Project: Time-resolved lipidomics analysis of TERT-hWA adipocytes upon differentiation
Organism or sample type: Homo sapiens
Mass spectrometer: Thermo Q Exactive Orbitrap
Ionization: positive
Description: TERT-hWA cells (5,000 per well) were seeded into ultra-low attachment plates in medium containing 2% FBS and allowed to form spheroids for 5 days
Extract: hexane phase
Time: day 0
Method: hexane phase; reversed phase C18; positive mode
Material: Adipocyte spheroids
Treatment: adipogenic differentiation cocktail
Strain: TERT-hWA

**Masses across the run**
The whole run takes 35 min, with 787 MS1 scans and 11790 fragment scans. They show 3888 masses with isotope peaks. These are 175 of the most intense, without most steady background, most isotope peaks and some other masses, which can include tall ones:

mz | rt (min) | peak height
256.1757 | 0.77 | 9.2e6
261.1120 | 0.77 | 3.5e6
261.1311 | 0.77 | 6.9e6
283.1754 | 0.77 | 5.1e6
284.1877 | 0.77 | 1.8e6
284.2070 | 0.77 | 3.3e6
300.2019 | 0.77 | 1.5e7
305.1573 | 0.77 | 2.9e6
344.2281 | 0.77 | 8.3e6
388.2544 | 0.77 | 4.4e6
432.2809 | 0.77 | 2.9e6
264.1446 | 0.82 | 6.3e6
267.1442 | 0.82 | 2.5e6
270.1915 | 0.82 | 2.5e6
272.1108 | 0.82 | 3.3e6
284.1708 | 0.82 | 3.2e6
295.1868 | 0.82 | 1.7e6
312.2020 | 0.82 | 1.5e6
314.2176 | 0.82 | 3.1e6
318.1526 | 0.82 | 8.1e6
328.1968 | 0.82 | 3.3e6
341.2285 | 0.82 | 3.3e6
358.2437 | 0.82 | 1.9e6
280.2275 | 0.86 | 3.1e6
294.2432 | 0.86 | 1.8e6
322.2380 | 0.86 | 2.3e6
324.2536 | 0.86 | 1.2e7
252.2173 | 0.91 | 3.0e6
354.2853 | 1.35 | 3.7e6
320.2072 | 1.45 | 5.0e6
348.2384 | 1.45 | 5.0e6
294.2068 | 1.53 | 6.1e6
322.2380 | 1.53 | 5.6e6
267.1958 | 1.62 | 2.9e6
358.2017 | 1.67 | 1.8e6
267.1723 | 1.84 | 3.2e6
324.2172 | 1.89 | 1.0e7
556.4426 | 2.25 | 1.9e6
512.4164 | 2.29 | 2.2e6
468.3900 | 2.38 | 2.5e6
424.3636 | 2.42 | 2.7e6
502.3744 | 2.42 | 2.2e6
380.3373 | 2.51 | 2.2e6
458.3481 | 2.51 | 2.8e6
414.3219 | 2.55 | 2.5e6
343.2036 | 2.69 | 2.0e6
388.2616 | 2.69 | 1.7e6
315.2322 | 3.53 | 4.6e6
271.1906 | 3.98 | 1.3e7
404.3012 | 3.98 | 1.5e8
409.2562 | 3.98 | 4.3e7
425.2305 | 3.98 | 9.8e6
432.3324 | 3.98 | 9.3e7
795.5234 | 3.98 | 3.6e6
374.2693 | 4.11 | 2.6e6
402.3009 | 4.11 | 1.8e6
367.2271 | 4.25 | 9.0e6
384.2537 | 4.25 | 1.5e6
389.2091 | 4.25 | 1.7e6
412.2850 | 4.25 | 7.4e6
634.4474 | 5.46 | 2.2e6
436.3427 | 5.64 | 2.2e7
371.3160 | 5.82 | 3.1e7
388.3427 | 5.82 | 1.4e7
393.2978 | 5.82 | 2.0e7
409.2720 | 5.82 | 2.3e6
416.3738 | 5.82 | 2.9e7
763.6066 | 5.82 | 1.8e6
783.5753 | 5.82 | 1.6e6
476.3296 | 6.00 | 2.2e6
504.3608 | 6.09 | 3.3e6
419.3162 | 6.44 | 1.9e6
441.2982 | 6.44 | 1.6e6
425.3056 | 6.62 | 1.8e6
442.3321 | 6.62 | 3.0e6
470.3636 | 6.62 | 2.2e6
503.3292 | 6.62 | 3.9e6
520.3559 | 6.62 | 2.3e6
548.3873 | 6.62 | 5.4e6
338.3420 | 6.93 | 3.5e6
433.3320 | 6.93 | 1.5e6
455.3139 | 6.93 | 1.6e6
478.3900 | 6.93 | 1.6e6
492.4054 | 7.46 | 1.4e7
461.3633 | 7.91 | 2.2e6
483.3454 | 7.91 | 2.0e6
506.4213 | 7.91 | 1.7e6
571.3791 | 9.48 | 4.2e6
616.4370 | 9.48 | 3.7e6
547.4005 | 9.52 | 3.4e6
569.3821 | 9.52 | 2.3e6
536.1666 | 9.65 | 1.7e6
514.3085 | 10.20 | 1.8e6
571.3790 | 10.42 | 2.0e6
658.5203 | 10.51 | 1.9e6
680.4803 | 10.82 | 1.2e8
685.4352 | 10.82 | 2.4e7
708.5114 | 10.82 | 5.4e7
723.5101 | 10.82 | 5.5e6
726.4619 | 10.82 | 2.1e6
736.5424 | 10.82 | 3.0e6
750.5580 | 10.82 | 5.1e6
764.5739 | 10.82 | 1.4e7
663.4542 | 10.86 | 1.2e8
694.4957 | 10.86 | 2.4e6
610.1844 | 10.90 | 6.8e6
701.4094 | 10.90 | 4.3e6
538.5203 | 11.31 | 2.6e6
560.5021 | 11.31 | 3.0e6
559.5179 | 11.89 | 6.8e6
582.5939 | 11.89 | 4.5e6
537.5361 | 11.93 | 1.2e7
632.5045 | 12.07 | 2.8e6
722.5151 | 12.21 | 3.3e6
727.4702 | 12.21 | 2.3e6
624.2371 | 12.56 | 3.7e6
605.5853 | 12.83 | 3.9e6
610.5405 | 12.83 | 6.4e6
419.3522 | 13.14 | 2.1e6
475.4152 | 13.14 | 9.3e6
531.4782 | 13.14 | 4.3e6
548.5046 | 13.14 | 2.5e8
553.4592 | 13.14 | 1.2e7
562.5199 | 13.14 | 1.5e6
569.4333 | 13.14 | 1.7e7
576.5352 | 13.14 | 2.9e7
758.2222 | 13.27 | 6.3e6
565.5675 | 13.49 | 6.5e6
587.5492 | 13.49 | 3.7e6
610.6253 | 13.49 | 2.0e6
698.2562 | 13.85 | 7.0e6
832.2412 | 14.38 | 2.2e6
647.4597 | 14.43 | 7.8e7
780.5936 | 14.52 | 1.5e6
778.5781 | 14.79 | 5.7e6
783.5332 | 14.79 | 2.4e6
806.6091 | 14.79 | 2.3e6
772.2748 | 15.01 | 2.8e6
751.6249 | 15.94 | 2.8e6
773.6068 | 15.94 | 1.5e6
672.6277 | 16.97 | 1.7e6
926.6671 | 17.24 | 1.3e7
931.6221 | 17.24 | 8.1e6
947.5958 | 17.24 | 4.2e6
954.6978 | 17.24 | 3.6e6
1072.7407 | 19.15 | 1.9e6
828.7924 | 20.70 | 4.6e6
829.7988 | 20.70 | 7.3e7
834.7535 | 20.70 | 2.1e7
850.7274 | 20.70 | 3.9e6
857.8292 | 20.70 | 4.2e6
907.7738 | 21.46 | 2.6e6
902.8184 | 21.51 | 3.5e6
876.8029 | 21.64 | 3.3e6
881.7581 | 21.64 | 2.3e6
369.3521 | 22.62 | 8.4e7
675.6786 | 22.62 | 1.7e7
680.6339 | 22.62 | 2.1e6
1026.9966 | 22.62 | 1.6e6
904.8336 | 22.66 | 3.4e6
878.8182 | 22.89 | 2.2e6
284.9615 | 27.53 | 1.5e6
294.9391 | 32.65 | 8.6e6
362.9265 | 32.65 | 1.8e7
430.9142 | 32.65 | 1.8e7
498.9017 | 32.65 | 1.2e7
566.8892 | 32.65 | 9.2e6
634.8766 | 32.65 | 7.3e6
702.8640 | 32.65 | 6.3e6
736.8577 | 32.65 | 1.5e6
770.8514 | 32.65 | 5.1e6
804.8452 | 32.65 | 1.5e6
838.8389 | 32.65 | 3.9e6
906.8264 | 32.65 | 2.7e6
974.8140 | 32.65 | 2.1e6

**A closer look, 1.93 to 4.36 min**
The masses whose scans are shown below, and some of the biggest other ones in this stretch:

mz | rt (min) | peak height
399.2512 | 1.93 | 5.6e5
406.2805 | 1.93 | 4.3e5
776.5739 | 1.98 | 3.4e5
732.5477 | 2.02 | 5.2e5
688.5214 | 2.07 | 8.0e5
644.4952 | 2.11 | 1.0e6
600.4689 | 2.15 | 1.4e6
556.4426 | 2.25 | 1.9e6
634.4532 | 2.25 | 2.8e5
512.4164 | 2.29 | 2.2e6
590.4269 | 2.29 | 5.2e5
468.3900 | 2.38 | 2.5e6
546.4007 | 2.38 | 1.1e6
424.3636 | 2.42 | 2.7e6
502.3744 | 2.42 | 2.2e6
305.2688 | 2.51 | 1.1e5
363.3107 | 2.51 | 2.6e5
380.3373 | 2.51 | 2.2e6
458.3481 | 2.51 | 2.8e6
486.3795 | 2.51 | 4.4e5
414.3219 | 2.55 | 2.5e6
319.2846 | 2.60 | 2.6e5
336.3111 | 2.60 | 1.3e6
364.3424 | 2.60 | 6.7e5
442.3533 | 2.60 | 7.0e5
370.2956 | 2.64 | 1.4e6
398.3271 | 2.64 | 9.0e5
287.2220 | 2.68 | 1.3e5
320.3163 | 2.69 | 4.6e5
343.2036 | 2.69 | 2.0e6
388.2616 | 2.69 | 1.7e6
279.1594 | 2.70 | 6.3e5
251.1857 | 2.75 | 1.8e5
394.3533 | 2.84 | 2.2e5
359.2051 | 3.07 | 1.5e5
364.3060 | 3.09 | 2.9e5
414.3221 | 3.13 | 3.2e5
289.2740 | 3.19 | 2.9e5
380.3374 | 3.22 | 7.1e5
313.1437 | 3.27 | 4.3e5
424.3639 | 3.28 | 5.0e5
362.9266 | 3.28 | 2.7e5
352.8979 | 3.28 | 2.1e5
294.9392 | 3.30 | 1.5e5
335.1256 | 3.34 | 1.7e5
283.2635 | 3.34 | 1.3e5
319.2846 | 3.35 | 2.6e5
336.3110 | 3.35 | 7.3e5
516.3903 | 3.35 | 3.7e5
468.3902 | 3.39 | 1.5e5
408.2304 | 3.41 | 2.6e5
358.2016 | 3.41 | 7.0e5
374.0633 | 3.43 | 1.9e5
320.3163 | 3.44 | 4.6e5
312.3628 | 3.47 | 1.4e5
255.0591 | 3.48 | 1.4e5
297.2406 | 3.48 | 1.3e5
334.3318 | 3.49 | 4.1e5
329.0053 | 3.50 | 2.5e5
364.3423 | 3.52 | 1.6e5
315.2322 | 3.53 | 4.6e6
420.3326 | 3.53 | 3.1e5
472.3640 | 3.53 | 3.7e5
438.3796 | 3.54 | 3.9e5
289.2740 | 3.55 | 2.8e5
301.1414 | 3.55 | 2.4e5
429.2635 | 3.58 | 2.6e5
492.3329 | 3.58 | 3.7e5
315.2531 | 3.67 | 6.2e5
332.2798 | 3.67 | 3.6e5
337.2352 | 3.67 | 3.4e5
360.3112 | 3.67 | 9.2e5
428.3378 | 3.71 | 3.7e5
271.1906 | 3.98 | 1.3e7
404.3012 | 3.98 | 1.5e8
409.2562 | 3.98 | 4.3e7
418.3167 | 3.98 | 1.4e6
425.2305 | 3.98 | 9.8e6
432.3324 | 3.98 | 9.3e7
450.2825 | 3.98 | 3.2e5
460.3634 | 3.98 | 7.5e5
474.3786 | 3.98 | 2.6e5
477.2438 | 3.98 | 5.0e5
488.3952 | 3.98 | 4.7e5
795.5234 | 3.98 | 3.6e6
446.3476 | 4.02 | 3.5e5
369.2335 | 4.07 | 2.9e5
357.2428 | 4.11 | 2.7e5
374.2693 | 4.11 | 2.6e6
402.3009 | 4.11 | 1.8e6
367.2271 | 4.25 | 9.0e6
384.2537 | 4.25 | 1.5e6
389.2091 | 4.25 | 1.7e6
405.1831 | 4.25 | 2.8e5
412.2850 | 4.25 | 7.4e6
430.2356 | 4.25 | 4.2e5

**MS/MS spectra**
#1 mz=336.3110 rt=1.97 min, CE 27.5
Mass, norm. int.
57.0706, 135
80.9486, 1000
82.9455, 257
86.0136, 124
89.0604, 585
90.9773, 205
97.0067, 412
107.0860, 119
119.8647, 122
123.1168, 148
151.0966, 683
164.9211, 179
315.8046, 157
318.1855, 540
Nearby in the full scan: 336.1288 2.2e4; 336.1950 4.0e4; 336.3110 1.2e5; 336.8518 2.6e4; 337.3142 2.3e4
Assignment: Ion formula C18H42NO4+; adduct and structure open.

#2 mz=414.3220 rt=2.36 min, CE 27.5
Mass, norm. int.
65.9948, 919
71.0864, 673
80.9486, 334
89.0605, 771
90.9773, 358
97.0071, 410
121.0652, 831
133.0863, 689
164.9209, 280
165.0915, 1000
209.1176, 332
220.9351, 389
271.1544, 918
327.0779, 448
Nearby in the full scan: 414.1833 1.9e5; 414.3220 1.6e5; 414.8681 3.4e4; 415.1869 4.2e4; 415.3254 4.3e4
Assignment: Ion formula C23H44NO5+; adduct and structure open. Confidence 0.90.
Annotated peaks:
  71.0864 C5H11+
  121.0652 C8H9O+
  165.0915 C10H13O2+
  209.1176 C12H17O3+
  271.1544 C14H23O5+

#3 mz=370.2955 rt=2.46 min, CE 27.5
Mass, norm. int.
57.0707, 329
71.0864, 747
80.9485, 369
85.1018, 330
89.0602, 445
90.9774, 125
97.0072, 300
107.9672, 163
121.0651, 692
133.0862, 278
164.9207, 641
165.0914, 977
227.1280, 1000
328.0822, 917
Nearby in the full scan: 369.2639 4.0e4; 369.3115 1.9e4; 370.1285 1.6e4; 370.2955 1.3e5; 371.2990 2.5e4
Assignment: Ion C21H40NO4+, likely [M+NH4]+ of C21H36O4; structure open. Confidence 0.96.
Annotated peaks:
  57.0707 C4H9+
  71.0864 C5H11+
  85.1018 C6H13+
  121.0651 C8H9O+
  165.0914 C10H13O2+
  227.1280 C12H19O4+

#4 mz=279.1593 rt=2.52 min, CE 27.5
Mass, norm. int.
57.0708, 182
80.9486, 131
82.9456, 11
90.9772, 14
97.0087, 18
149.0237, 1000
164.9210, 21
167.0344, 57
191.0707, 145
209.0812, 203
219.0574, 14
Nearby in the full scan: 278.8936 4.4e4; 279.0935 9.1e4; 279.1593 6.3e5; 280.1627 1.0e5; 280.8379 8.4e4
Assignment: Ion C16H23O4+, likely [M+H]+ of C16H22O4; structure open. Confidence 0.95.
Structure candidates for C16H22O4 [M+H]+, most likely first:
  2-O-pentan-2-yl 1-O-propyl benzene-1,2-dicarboxylate, CCCOC(=O)c1ccccc1C(=O)OC(C)CCC, p=0.06
  Dibutyl phthalate, CCCCOC(=O)c1ccccc1C(=O)OCCCC, p=0.04
  Diisobutyl phthalate, CC(C)COC(=O)c1ccccc1C(=O)OCC(C)C, p=0.03
  something else, p=0.87
Annotated peaks:
  57.0708 C4H9+
  149.0237 C8H5O3+
  167.0344 C8H7O4+
  191.0707 C11H11O3+
  209.0812 C11H13O4+

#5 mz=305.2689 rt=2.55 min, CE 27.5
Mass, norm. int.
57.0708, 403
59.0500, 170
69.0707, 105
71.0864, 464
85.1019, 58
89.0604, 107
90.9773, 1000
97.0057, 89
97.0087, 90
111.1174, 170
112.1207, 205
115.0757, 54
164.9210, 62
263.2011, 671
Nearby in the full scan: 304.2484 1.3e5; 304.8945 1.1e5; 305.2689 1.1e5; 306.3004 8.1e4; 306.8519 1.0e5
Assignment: Best ion formula, uncertain: C17H37O4+. This spectrum alone may not be enough to confirm it. Much of the strong signal is not assigned to this ion. The spectrum may be mixed.

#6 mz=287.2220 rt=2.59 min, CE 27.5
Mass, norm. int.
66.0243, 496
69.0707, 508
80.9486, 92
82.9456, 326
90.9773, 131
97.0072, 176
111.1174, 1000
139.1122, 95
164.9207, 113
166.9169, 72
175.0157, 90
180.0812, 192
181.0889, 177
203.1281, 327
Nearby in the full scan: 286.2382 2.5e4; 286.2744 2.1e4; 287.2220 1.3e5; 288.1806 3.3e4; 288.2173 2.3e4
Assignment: Ion C16H31O4+, likely [M+H]+ of C16H30O4; structure open. Confidence 0.97.
Structure candidates for C16H30O4 [M+H]+, most likely first:
  2,2,4-Trimethyl-1,3-pentadienol diisobutyrate, CC(C)C(=O)OCC(C)(C)C(OC(=O)C(C)C)C(C)C, p=0.10
  something else, p=0.90
Annotated peaks:
  69.0707 C5H9+
  111.1174 C8H15+
  139.1122 C9H15O+
  203.1281 C10H19O4+

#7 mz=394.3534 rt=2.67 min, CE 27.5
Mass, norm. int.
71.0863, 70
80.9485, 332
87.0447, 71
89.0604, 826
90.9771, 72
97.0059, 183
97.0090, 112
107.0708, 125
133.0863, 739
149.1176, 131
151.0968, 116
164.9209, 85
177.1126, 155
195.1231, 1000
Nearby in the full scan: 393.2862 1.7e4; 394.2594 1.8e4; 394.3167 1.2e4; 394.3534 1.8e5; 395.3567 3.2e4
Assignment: Ion C21H48NO5+, likely [M+NH4]+ of C21H44O5; structure open. Confidence 0.90.
Structure candidates for C21H44O5 [M+NH4]+, most likely first:
  2-[2-[2-(2-tridecoxyethoxy)ethoxy]ethoxy]ethanol, CCCCCCCCCCCCCOCCOCCOCCOCCO, p=0.23
  CCCCCCCCCCCC(C)OCCOCCOCCOCCO (in silico), p=0.04
  something else, p=0.73
Annotated peaks:
  71.0863 C5H11+
  87.0447 C4H7O2+
  107.0708 C4H11O3+
  149.1176 C7H17O3+
  151.0968 C6H15O4+
  195.1231 C8H19O5+

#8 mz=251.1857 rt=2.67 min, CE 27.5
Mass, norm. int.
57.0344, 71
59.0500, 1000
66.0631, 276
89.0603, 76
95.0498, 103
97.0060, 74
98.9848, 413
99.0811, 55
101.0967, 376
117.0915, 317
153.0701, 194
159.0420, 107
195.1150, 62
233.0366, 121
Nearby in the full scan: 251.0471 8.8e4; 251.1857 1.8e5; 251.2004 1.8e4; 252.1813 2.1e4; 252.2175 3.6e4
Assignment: Ion C12H27O5+, likely [M+H]+ of C12H26O5; structure open. Confidence 0.96.
Structure candidates for C12H26O5 [M+H]+, most likely first:
  Tetrapropylene glycol, CC(O)COC(C)COC(C)COC(C)CO, p=0.31
  1-[2-[2-(2-hydroxypropoxy)propoxy]propoxy]propan-2-ol, CC(O)COCC(C)OCC(C)OCC(C)O, p=0.06
  3-[3-[3-(3-hydroxypropoxy)propoxy]propoxy]propan-1-ol, OCCCOCCCOCCCOCCCO, p=0.05
  CC(O)COC(C)COCC(C)OCC(C)O, p=0.03
  something else, p=0.55
Annotated peaks:
  57.0344 C3H5O+
  59.0500 C3H7O+
  89.0603 C4H9O2+
  95.0498 C6H7O+
  99.0811 C6H11O+
  101.0967 C6H13O+
  117.0915 C6H13O2+

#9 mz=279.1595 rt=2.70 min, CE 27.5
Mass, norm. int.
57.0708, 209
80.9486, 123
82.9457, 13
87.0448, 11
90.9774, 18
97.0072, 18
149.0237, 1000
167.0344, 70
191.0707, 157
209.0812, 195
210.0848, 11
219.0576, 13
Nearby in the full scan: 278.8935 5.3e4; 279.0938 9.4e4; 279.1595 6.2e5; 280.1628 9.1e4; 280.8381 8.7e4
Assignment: Ion C16H23O4+, likely [M+H]+ of C16H22O4; structure open. Confidence 0.95. Likely class: Benzene and substituted derivatives.
Structure candidates for C16H22O4 [M+H]+, most likely first:
  2-O-pentan-2-yl 1-O-propyl benzene-1,2-dicarboxylate, CCCOC(=O)c1ccccc1C(=O)OC(C)CCC, p=0.06
  Dibutyl phthalate, CCCCOC(=O)c1ccccc1C(=O)OCCCC, p=0.04
  Diisobutyl phthalate, CC(C)COC(=O)c1ccccc1C(=O)OCC(C)C, p=0.03
  something else, p=0.87
Annotated peaks:
  57.0708 C4H9+
  149.0237 C8H5O3+
  167.0344 C8H7O4+
  191.0707 C11H11O3+
  209.0812 C11H13O4+

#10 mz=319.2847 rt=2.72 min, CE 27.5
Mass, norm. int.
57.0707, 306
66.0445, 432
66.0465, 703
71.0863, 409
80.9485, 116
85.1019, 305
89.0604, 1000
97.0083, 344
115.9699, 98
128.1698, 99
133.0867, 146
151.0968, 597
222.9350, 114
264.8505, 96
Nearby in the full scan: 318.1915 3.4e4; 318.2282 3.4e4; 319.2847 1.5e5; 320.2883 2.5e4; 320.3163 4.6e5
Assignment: Ion C18H39O4+, likely [M+H]+ of C18H38O4; structure open. Confidence 0.97.
Structure candidates for C18H38O4 [M+H]+, most likely first:
  Triethylene Glycol Monododecyl Ether, CCCCCCCCCCCCOCCOCCOCCO, p=0.27
  something else, p=0.73
Annotated peaks:
  57.0707 C4H9+
  71.0863 C5H11+
  85.1019 C6H13+
  151.0968 C6H15O4+

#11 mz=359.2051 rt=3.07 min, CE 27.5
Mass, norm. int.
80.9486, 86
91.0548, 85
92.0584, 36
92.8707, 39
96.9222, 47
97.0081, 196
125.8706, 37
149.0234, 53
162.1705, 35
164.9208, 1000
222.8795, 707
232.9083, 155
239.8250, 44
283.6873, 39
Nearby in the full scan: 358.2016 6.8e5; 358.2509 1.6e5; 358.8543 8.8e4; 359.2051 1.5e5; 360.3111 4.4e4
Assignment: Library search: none. No confident formula. Fragments with one fitting formula: 149.0234 C8H5O3+, 91.0548 C7H7+.

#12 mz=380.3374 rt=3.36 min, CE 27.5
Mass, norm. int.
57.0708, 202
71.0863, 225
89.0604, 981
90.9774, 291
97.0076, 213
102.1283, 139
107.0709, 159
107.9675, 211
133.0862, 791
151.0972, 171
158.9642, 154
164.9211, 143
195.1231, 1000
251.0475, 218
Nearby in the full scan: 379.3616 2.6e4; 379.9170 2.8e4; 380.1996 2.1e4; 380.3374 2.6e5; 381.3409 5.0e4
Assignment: Tentatively 3,6,9,12-Tetraoxatetracosan-1-ol, CCCCCCCCCCCCOCCOCCOCCOCCO or a related isomer (C20H42O5, [M+NH4]+). Confidence 0.59. Likely class: Organooxygen compounds.
Annotated peaks:
  57.0708 C4H9+
  71.0863 C5H11+
  107.0709 C4H11O3+
  151.0972 C6H15O4+
  195.1231 C8H19O5+

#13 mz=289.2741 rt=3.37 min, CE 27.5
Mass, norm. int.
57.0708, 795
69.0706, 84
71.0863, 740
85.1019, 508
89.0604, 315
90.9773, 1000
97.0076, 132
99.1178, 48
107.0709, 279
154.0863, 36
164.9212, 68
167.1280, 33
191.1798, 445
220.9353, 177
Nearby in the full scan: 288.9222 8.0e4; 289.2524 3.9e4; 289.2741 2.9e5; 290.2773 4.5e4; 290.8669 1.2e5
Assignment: Ion C17H37O3+, likely [M+H]+ of C17H36O3; structure open. Confidence 0.98.
Annotated peaks:
  57.0708 C4H9+
  69.0706 C5H9+
  71.0863 C5H11+
  85.1019 C6H13+
  99.1178 C7H15+
  107.0709 C4H11O3+
  191.1798 C14H23+

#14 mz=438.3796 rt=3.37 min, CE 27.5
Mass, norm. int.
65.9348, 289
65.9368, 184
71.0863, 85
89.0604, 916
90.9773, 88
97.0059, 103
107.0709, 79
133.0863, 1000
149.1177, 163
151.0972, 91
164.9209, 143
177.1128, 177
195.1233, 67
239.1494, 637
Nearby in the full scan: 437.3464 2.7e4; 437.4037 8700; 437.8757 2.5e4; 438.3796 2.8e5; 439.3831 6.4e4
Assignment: Ion C23H52NO6+, likely [M+NH4]+ of C23H48O6; structure open. Confidence 0.90.
Annotated peaks:
  71.0863 C5H11+
  107.0709 C4H11O3+
  149.1177 C7H17O3+
  151.0972 C6H15O4+
  195.1233 C8H19O5+
  239.1494 C10H23O6+

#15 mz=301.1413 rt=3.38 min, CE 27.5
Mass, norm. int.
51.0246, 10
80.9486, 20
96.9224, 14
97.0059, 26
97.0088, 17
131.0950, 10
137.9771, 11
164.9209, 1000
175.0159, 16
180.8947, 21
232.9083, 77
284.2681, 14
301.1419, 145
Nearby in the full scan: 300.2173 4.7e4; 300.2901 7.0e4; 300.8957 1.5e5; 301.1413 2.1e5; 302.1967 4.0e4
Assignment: Ion formula C16H22NaO4+; adduct and structure open. Another ion of the same compound would help confirm this. Much of the strong signal is not assigned to this ion. The spectrum may be mixed.

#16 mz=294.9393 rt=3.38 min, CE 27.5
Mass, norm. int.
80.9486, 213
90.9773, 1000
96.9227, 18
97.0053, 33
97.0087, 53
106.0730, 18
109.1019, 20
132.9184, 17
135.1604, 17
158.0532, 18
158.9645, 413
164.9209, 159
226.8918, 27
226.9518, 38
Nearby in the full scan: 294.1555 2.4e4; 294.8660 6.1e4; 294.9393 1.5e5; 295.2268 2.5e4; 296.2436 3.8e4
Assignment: Reads as salt cluster ion. Confidence 0.80. The spectrum may be mixed.

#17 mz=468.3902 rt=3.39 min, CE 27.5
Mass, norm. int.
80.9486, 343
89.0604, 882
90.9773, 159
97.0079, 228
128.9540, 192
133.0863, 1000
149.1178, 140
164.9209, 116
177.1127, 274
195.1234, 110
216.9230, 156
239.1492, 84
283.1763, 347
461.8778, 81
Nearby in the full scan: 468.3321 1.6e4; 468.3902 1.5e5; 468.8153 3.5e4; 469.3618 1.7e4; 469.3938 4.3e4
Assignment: Ion C24H54NO7+, likely [M+NH4]+ of C24H50O7; structure open. Confidence 0.79.
Structure candidates for C24H50O7 [M+NH4]+, most likely first:
  Hexaethylene glycol monododecyl ether, CCCCCCCCCCCCOCCOCCOCCOCCOCCOCCO, p=0.20
  something else, p=0.80
Annotated peaks:
  149.1178 C7H17O3+
  195.1234 C8H19O5+
  239.1492 C10H23O6+
  283.1763 C12H27O7+

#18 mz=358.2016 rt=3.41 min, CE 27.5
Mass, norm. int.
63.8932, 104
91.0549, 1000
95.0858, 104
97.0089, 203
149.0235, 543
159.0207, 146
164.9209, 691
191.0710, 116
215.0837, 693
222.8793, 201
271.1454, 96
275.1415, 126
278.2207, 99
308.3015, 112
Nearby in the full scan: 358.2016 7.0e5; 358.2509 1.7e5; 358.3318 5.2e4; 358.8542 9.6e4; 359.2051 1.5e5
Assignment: Best ion formula, uncertain: C21H28NO4+. This spectrum alone may not be enough to confirm it. Much of the strong signal is not assigned to this ion.

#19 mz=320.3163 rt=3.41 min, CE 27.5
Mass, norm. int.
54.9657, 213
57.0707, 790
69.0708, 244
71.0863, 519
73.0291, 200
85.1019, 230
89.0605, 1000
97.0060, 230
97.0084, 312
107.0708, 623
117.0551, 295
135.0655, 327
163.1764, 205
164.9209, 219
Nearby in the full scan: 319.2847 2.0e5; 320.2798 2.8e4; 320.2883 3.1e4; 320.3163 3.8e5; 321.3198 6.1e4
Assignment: Ion C18H42NO3+, likely [M+NH4]+ of C18H38O3; structure open. Confidence 0.79.
Structure candidates for C18H38O3 [M+NH4]+, most likely first:
  2-(2-tetradecoxyethoxy)ethanol, CCCCCCCCCCCCCCOCCOCCO, p=0.42
  something else, p=0.58
Annotated peaks:
  57.0707 C4H9+
  69.0708 C5H9+
  71.0863 C5H11+
  73.0291 C3H5O2+
  85.1019 C6H13+
  107.0708 C4H11O3+

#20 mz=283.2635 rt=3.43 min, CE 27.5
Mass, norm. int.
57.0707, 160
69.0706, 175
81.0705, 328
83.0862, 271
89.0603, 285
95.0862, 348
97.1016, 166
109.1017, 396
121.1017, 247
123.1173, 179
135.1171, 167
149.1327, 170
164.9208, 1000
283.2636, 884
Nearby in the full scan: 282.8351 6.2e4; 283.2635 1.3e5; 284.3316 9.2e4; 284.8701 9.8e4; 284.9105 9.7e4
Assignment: Ion C18H35O2+, likely [M+H]+ of C18H34O2; structure open. Confidence 0.91. The spectrum may be mixed.
Annotated peaks:
  57.0707 C4H9+
  69.0706 C5H9+
  81.0705 C6H9+
  83.0862 C6H11+
  95.0862 C7H11+
  97.1016 C7H13+
  109.1017 C8H13+
  121.1017 C9H13+
  123.1173 C9H15+
  135.1171 C10H15+
  149.1327 C11H17+
  283.2636 C18H35O2+ precursor

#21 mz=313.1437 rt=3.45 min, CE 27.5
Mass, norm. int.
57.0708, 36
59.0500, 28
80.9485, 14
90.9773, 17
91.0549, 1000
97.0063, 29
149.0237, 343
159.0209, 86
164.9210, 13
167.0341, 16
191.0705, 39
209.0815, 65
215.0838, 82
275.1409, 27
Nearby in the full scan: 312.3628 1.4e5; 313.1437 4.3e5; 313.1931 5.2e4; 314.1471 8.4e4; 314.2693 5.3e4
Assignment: Likely Benzyl butyl phthalate, CCCCOC(=O)c1ccccc1C(=O)OCc1ccccc1 or a close isomer (C19H20O4, [M+H]+). Confidence 0.83.
Annotated peaks:
  91.0549 C7H7+
  149.0237 C8H5O3+
  209.0815 C11H13O4+

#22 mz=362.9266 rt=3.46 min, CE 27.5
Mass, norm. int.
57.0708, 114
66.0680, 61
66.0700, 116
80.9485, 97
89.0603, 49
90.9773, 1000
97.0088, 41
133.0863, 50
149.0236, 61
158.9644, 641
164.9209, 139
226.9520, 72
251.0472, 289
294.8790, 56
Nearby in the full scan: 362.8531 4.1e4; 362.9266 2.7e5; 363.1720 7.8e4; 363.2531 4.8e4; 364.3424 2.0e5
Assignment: Reads as salt cluster ion. Confidence 0.94.

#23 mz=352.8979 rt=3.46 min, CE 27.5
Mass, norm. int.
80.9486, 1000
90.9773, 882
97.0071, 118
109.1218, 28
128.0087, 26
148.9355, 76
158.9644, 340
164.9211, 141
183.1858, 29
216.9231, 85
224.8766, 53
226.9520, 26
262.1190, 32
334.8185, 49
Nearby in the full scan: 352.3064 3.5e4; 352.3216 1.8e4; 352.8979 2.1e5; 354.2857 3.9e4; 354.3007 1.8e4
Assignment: Reads as inorganic or metal-containing ion. Confidence 0.80.

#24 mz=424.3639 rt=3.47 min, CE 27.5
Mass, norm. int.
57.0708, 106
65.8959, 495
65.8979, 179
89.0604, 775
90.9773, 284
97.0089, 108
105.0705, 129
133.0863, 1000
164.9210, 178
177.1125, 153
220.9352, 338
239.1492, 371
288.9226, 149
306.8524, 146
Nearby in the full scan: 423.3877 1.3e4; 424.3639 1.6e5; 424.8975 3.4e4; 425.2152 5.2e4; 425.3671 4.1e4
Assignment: Tentatively Laureth-5, CCCCCCCCCCCCOCCOCCOCCOCCOCCO or a related isomer (C22H46O6, [M+NH4]+). Confidence 0.60.
Annotated peaks:
  57.0708 C4H9+
  105.0705 C8H9+
  239.1492 C10H23O6+

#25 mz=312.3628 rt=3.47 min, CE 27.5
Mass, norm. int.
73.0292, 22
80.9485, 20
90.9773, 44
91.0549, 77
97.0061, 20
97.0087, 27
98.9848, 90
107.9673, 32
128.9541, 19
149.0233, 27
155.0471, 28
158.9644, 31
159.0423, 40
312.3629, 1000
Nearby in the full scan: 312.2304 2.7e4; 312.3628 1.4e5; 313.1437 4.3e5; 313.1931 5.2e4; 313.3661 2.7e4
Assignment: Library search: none. No confident formula. Fragments with one fitting formula: 91.0549 C7H7+. Commonly read as 91.0549 (benzyl or tropylium), though other structures fit.

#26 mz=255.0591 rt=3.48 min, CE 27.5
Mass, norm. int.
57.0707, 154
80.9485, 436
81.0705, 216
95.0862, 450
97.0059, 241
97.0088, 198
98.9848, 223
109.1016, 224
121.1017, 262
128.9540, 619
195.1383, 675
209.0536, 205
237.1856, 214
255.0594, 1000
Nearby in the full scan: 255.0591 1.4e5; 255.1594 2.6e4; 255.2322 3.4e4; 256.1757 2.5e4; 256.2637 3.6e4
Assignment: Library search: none. No confident formula. Precursor loses CH2O2 to 209.0536.

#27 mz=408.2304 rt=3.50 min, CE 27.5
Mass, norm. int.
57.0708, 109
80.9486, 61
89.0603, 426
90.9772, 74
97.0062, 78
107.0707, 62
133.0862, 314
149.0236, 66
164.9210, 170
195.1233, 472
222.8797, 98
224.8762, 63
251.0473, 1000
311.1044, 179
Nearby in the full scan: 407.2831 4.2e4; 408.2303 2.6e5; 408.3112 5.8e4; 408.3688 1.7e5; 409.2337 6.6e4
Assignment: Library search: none. No confident formula. Fragments with one fitting formula: 133.0862 C6H13O3+, 107.0707 C4H11O3+, 89.0603 C4H9O2+. Commonly read as 133.0862 (polyethylene glycol unit), 89.0603 (polyethylene glycol unit), though other structures fit.

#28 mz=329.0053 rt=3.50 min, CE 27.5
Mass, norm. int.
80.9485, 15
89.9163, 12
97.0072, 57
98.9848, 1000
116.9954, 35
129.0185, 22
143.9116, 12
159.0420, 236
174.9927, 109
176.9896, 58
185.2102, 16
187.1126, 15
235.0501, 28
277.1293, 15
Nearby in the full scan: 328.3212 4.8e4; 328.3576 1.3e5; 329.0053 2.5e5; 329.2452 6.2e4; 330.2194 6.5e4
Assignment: Best ion formula, uncertain: C9H19Cl3O4P+. What was isolated is the M+2 isotope of that ion.

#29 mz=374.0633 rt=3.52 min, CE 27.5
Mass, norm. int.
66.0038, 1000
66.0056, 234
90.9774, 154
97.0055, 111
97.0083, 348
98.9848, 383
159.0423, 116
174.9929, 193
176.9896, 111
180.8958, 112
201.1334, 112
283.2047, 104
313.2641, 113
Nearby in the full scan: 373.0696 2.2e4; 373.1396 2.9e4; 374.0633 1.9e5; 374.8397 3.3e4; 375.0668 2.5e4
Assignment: Reads as inorganic or metal-containing ion. A better scan would help confirm this. Confidence 0.78.

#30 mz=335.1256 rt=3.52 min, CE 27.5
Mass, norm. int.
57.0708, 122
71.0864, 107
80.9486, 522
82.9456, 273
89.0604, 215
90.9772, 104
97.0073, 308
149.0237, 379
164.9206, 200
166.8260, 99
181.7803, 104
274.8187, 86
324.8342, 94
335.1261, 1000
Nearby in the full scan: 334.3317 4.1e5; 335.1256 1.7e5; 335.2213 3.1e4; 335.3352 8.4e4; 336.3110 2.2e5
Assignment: Ion formula C19H20NaO4+; adduct and structure open. Another ion of the same compound would help confirm this. The spectrum may be mixed.

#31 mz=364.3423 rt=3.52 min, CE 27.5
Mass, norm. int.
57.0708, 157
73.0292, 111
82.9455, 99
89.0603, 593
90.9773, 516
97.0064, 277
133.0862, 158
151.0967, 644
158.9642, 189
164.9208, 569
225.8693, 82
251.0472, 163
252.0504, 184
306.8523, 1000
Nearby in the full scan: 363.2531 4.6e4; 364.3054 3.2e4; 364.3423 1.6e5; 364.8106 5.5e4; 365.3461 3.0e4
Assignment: Best ion formula, uncertain: C20H46NO4+. Much of the strong signal is not assigned to this ion. The spectrum may be mixed.

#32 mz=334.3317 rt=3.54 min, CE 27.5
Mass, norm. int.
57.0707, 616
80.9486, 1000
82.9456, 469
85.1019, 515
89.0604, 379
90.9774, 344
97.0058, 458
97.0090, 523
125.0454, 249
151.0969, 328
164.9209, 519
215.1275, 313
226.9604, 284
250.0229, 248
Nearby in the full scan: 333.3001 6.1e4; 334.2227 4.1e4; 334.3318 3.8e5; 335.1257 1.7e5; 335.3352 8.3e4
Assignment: Best ion formula, uncertain: C19H44NO3+. A better scan would help confirm this. Much of the strong signal is not assigned to this ion.

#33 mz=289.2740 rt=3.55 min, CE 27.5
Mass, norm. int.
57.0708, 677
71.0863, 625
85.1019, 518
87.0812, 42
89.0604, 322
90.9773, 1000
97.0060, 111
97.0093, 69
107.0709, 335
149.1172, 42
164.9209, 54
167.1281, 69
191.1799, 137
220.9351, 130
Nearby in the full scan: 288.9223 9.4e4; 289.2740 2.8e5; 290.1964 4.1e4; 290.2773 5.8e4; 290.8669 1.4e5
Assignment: Ion C17H37O3+, likely [M+H]+ of C17H36O3; structure open. Confidence 0.98. Likely class: Organooxygen compounds.
Annotated peaks:
  57.0708 C4H9+
  71.0863 C5H11+
  85.1019 C6H13+
  87.0812 C5H11O+
  107.0709 C4H11O3+
  149.1172 C7H17O3+
  191.1799 C14H23+

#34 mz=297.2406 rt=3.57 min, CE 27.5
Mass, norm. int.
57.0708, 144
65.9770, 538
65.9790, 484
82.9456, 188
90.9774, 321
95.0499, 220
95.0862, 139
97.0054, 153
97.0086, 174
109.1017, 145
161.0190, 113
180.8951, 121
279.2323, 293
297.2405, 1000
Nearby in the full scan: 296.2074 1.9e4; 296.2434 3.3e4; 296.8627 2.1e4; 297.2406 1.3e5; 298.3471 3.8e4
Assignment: Ion formula C16H34NaO3+; adduct and structure open. Another ion of the same compound would help confirm this.

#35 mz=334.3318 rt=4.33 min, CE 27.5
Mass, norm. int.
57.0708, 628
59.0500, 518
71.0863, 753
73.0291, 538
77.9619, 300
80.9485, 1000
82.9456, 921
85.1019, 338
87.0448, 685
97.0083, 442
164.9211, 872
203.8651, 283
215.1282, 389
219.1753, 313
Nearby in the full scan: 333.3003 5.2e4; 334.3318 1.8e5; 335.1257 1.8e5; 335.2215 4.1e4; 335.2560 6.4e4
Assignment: Best ion formula, uncertain: C19H44NO3+. A better scan would help confirm this. Much of the strong signal is not assigned to this ion.

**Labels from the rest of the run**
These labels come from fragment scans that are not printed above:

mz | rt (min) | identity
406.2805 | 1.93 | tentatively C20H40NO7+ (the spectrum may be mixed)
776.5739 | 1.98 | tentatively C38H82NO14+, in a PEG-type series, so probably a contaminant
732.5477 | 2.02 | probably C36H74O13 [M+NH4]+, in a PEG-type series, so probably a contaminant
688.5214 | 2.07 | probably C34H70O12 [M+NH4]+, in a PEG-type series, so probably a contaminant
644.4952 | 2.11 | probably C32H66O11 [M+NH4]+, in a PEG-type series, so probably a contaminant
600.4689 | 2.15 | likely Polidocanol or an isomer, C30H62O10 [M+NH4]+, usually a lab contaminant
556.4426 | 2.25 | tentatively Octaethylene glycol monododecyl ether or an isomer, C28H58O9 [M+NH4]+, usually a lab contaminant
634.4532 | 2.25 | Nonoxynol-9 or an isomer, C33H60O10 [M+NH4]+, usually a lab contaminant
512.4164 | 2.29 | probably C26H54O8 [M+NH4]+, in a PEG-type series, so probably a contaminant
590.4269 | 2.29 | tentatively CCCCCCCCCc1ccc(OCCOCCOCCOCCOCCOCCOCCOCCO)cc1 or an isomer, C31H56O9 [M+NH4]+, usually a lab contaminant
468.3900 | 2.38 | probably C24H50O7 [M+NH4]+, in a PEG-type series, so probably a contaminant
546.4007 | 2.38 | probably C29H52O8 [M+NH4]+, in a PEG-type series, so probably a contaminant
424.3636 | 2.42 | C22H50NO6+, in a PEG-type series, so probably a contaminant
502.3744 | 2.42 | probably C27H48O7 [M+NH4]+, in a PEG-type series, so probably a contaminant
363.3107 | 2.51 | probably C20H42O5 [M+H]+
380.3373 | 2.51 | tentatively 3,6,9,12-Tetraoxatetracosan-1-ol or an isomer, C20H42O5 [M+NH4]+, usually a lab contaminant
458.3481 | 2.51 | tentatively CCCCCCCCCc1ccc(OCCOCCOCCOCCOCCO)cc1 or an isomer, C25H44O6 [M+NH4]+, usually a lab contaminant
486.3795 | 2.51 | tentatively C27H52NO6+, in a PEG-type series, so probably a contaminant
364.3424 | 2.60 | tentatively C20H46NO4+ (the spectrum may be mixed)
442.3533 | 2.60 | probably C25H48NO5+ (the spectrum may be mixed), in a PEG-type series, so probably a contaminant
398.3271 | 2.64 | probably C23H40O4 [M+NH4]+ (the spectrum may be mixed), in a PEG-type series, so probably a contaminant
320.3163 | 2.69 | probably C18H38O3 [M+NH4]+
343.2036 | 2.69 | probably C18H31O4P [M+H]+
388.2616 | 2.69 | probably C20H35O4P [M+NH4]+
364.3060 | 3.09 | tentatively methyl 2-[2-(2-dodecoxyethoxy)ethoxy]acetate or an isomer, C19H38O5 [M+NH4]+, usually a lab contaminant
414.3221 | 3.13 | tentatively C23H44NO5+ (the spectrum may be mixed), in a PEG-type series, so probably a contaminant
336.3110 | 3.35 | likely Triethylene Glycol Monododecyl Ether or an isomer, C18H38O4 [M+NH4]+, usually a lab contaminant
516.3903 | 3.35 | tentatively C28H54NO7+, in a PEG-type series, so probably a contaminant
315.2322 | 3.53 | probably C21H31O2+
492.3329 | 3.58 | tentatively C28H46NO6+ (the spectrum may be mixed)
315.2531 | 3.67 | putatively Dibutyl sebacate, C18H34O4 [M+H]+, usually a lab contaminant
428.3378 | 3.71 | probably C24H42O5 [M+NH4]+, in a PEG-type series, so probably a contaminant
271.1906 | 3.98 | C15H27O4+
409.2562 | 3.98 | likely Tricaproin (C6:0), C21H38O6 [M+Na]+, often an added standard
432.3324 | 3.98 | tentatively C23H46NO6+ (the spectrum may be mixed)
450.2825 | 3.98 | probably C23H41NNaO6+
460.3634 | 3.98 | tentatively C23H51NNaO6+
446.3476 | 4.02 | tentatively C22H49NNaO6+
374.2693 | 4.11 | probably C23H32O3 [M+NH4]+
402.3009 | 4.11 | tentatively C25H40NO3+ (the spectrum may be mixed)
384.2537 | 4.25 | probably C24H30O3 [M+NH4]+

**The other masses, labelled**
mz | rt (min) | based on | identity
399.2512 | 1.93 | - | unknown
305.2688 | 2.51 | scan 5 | tentatively C17H37O4+ (the spectrum may be mixed)
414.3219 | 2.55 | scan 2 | C23H44NO5+, in a PEG-type series, so probably a contaminant
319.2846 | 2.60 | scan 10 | probably C18H38O4 [M+H]+
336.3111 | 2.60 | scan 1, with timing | probably [M+NH4]+ of the molecule that gives 319.2846 (C18H38O4)
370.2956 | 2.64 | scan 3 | probably C21H36O4 [M+NH4]+, in a PEG-type series, so probably a contaminant
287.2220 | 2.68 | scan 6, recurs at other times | probably C16H30O4 [M+H]+ (perhaps background, or a peak's tail)
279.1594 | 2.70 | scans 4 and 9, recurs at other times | probably C16H22O4 [M+H]+ (perhaps background, or a peak's tail)
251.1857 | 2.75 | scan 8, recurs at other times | probably C12H26O5 [M+H]+ (perhaps background, or a peak's tail)
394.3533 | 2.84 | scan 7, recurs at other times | probably C21H44O5 [M+NH4]+ (perhaps background, or a peak's tail)
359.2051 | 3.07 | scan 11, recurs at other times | unknown (perhaps background, or a peak's tail)
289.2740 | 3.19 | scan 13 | probably C17H36O3 [M+H]+
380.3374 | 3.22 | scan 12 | tentatively 3,6,9,12-Tetraoxatetracosan-1-ol or an isomer, C20H42O5 [M+NH4]+, usually a lab contaminant
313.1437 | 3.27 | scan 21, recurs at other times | likely Benzyl butyl phthalate or an isomer, C19H20O4 [M+H]+, usually a lab contaminant (perhaps background, or a peak's tail)
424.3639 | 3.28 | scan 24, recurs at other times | tentatively Laureth-5 or an isomer, C22H46O6 [M+NH4]+, usually a lab contaminant (perhaps background, or a peak's tail)
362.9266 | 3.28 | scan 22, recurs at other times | probably a salt cluster ion (perhaps background, or a peak's tail)
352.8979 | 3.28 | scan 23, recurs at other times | probably an inorganic or metal-containing ion (perhaps background, or a peak's tail)
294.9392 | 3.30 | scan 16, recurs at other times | probably a salt cluster ion (perhaps background, or a peak's tail)
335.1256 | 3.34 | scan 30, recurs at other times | probably C19H20NaO4+ (the spectrum may be mixed) (perhaps background, or a peak's tail)
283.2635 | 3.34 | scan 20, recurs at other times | probably C18H34O2 [M+H]+ (the spectrum may be mixed) (perhaps background, or a peak's tail)
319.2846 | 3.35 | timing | probably [M+H]+ of the molecule that gives 336.3110 (likely Triethylene Glycol Monododecyl Ether or an isomer), usually a lab contaminant
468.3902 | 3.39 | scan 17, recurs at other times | probably C24H50O7 [M+NH4]+ (perhaps background, or a peak's tail)
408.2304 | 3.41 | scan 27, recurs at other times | unknown (perhaps background, or a peak's tail)
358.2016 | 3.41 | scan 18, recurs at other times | tentatively C21H28NO4+ (the spectrum may be mixed) (perhaps background, or a peak's tail)
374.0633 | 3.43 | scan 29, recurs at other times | probably an inorganic or metal-containing ion (perhaps background, or a peak's tail)
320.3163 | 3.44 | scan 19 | probably C18H38O3 [M+NH4]+
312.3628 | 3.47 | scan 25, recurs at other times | unknown (perhaps background, or a peak's tail)
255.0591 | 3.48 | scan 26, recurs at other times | unknown (perhaps background, or a peak's tail)
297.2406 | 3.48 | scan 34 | probably C16H34NaO3+
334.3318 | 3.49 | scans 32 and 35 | tentatively C19H44NO3+ (the spectrum may be mixed)
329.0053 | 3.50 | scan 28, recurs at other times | perhaps an isotope peak of C9H19Cl3O4P+ (perhaps background, or a peak's tail)
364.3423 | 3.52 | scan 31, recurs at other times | tentatively C20H46NO4+ (the spectrum may be mixed) (perhaps background, or a peak's tail)
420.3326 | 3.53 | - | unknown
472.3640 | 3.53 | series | probably a PEG-type polymer or detergent, one of a series 44.026 Da apart in neutral mass
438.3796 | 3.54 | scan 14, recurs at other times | probably C23H48O6 [M+NH4]+ (perhaps background, or a peak's tail)
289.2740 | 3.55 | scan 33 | probably C17H36O3 [M+H]+
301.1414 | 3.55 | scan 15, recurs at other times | probably C16H22NaO4+ (the spectrum may be mixed) (perhaps background, or a peak's tail)
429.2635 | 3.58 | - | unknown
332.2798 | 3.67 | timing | probably [M+NH4]+ of the molecule that gives 315.2531 (putatively Dibutyl sebacate), usually a lab contaminant
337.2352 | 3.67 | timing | probably [M+Na]+ of the molecule that gives 315.2531 (putatively Dibutyl sebacate), usually a lab contaminant
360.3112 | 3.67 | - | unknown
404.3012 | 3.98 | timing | probably [M+NH4]+ of the molecule that gives 409.2562 (likely Tricaproin (C6:0)), often an added standard
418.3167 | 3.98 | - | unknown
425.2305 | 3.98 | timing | probably [M+K]+ of the molecule that gives 409.2562 (likely Tricaproin (C6:0)), often an added standard
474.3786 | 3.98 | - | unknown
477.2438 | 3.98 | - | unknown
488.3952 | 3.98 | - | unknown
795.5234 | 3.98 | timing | probably [2M+Na]+ of the molecule that gives 409.2562 (likely Tricaproin (C6:0)), often an added standard
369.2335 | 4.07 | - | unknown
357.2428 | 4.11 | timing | probably [M+H]+ of the molecule that gives 374.2693 (C23H32O3)
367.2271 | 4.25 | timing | probably [M+H]+ of the molecule that gives 384.2537 (C24H30O3)
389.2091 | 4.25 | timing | probably [M+Na]+ of the molecule that gives 384.2537 (C24H30O3)
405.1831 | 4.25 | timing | probably [M+K]+ of the molecule that gives 384.2537 (C24H30O3)
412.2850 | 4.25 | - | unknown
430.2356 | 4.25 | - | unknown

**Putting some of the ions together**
- At 2.60 min, 2 masses probably come from one molecule, C18H38O4: 319.2846 [M+H]+ and 336.3111 [M+NH4]+.
- At 3.35 min, 2 masses probably come from one molecule, likely Triethylene Glycol Monododecyl Ether or an isomer (C18H38O4), usually a lab contaminant: 336.3110 [M+NH4]+ and 319.2846 [M+H]+.
- At 3.67 min, 3 masses probably come from one molecule, putatively Dibutyl sebacate (C18H34O4), usually a lab contaminant: 315.2531 [M+H]+, 337.2352 [M+Na]+ and 332.2798 [M+NH4]+.
- At 3.98 min, 4 masses probably come from one molecule, likely Tricaproin (C6:0) (C21H38O6), often an added standard: 409.2562 [M+Na]+, 404.3012 [M+NH4]+, 425.2305 [M+K]+ and 795.5234 [2M+Na]+.
- At 4.11 min, 2 masses probably come from one molecule, C23H32O3: 374.2693 [M+NH4]+ and 357.2428 [M+H]+.
- At 4.25 min, 4 masses probably come from one molecule, C24H30O3: 384.2537 [M+NH4]+, 367.2271 [M+H]+, 389.2091 [M+Na]+ and 405.1831 [M+K]+.